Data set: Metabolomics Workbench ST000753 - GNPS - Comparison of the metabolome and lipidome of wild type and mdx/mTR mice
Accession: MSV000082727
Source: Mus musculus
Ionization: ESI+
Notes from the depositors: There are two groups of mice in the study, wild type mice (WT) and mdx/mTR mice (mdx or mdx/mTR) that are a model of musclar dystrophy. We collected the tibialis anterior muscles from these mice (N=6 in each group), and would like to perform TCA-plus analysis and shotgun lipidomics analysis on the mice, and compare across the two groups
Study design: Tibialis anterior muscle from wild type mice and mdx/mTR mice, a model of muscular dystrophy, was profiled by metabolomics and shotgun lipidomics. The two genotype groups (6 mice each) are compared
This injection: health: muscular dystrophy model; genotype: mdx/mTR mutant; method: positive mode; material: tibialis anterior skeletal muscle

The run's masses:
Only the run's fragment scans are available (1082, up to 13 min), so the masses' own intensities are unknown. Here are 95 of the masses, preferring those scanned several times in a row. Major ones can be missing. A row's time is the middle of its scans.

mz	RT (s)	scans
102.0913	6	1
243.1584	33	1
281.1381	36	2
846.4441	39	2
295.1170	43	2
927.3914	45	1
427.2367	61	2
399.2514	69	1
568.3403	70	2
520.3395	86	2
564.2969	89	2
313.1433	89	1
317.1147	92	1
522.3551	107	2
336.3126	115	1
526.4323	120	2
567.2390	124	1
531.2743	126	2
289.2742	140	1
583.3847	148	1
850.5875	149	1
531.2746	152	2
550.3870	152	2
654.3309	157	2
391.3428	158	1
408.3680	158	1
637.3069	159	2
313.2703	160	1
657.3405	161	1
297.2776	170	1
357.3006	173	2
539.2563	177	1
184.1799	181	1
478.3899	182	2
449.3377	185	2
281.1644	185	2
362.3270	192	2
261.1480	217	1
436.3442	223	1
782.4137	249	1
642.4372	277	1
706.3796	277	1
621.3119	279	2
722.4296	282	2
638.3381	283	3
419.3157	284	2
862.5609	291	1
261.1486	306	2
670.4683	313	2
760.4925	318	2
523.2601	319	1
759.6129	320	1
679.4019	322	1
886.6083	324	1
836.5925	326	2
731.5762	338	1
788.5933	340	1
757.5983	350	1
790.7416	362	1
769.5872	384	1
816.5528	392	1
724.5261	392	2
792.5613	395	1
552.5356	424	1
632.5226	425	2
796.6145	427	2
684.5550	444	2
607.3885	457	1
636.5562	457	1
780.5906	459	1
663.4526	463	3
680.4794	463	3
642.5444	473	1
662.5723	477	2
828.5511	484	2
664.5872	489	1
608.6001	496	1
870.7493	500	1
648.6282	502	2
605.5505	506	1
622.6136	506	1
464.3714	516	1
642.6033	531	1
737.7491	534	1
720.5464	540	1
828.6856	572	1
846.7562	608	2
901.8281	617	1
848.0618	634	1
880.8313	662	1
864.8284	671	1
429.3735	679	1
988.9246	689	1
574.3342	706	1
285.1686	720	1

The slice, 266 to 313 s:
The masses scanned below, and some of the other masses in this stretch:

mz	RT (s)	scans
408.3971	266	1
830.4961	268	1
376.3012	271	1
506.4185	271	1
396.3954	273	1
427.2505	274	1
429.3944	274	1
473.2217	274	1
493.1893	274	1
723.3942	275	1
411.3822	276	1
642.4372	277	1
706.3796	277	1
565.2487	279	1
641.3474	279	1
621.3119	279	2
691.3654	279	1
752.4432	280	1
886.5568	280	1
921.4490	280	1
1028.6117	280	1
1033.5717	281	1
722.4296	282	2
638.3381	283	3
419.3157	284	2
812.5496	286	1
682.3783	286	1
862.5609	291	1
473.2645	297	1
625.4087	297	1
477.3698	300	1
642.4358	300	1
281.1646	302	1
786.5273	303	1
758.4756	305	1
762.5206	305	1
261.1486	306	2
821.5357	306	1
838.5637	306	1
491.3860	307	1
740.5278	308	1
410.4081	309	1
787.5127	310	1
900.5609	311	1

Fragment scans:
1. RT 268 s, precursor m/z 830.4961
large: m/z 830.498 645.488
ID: [M+H]+ of PS 40:9, C46H72NO10P (rule-based lipid annotation). Sum composition; the individual chains are not resolved.

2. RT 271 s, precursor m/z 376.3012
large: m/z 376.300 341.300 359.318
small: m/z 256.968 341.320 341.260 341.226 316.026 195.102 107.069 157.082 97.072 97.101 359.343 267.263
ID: Low-mass fragments fit 107.069 C4H11O3+, 97.101 C7H13+. Formula: undetermined. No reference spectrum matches.

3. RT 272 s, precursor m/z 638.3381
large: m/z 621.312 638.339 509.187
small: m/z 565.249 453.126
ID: Neutral losses: NH3 to 621.312. Best ion formula, uncertain: C33H54NO7P2+.
Chance of each structure for C33H50O7P2 [M+NH4]+:
- CC(C)(C)c1ccc(OP2OCC3(CO2)COP(=O)(Oc2ccc(C(C)(C)C)cc2C(C)(C)C)OC3)c(C(C)(C)C)c1, p=39%
- none of these, p=61%

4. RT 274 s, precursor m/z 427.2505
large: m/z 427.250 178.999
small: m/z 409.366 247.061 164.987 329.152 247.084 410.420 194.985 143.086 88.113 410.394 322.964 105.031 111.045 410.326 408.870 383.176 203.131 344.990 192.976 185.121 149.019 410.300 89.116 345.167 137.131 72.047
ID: Low-mass fragments fit 143.086 C11H11+, 111.045 C6H7O2+. Formula: undetermined. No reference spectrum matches.

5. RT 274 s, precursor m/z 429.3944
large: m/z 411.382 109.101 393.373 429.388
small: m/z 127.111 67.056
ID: Likely formula C26H52O4 ([M+H]+, ion C26H53O4+).

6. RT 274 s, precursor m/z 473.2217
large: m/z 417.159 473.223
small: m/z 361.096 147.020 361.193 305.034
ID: Neutral losses: C4H8 to 417.159. Formula candidates: C23H39O6P2+, score 0.38. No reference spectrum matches.

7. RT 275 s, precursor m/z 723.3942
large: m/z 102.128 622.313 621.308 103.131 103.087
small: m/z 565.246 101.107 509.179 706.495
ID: Low-mass fragments fit 103.087 C4H11N2O+, 102.128 C6H16N+, 101.107 C5H13N2+. Formula: undetermined. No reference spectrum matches.

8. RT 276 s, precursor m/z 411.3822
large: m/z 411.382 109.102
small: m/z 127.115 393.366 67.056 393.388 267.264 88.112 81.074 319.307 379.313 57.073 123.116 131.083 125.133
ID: Comes out with scan 5, and the two masses fit one molecule, C26H52O4, as [M+H]+ there and [M+H-H2O]+ here. Without that clue: Low-mass fragments fit 123.116 C9H15+, 88.112 C5H14N+. Formula: undetermined. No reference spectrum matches.

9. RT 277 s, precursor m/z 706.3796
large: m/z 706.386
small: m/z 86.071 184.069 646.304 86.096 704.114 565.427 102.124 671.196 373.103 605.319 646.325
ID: Low-mass fragments fit 86.096 C5H12N+, 86.071 C3H8N3+. Commonly read as 86.096 (leucine or isoleucine immonium), though other structures fit. Formula: undetermined. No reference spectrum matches.

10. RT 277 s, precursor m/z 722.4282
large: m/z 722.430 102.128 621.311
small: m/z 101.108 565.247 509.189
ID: Low-mass fragments fit 102.128 C6H16N+, 101.108 C5H13N2+. Formula: undetermined. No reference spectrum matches.

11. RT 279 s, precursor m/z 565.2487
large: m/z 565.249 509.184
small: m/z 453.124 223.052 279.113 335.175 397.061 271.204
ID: Neutral losses: C4H8 to 509.184. Best ion formula, uncertain: C29H43O7P2+.

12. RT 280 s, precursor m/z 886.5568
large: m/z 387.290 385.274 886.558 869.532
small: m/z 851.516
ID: Likely formula C50H77O10P ([M+NH4]+, ion C50H81NO10P+).

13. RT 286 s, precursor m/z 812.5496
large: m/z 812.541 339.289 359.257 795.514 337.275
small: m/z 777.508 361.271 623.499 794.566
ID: Best ion formula, uncertain: C44H79NO10P+.

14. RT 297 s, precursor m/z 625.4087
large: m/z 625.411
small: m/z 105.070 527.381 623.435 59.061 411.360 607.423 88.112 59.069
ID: Low-mass fragments fit 105.070 C8H9+, 88.112 C5H14N+, 59.061 C2H7N2+. Formula: undetermined. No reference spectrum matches.

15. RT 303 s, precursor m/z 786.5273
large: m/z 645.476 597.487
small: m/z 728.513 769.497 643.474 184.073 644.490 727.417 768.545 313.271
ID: PG 36:5, C42H73O10P, [M+NH4]+; phosphatidylglycerol (or its isomer BMP) by its class-specific fragments. Only the total of carbons and double bonds is known.

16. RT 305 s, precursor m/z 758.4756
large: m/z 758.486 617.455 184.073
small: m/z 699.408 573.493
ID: Neutral losses: C2H8NO4P to 617.455. Best ion formula, uncertain: C43H69NO8P+.

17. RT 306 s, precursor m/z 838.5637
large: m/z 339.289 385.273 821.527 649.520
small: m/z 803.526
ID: Best ion formula, uncertain: C46H81NO10P+.

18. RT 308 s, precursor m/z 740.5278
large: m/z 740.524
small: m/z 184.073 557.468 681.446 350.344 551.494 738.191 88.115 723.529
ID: Formula candidates: C39H75NNaO10+, score 0.25. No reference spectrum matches.

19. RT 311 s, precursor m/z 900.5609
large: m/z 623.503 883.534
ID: phosphatidylinositol; PI 38:6; C47H79O13P; [M+NH4]+.

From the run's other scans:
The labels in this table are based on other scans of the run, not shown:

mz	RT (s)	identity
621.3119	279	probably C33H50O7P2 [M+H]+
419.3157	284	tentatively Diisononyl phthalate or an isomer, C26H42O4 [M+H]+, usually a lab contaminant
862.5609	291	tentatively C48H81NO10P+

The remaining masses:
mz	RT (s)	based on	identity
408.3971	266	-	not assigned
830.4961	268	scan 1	PS 40:9, C46H72NO10P [M+H]+
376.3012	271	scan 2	not assigned
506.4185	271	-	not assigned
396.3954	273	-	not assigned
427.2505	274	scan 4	not assigned
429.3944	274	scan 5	probably C26H52O4 [M+H]+
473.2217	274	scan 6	not assigned
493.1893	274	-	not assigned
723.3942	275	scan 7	not assigned
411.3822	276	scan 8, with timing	probably [M+H-H2O]+ of the molecule that gives 429.3944 (C26H52O4)
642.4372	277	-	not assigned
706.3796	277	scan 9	not assigned
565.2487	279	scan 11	tentatively C29H43O7P2+
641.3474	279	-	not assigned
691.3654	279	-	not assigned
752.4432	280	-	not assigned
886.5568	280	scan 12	probably C50H77O10P [M+NH4]+
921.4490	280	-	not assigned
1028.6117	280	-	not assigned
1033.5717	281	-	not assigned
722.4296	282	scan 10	not assigned
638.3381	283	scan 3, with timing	probably [M+NH4]+ of the molecule that gives 621.3119 (C33H50O7P2)
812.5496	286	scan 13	tentatively C44H79NO10P+
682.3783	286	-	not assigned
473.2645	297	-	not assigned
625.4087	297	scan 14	not assigned
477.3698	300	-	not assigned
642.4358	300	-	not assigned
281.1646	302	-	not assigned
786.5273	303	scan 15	PG 36:5 or its isomer BMP, C42H73O10P [M+NH4]+
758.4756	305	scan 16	tentatively C43H69NO8P+
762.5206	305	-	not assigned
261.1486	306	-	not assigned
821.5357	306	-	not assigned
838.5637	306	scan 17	tentatively C46H81NO10P+
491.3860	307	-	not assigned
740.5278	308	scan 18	not assigned
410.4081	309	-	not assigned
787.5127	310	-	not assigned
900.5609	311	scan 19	PI 38:6, C47H79O13P [M+NH4]+

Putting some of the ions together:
- At 274 s, 2 masses probably come from one molecule, C26H52O4: 429.3944 [M+H]+ and 411.3822 [M+H-H2O]+.
- At 279 s, 2 masses probably come from one molecule, C33H50O7P2: 621.3119 [M+H]+ and 638.3381 [M+NH4]+.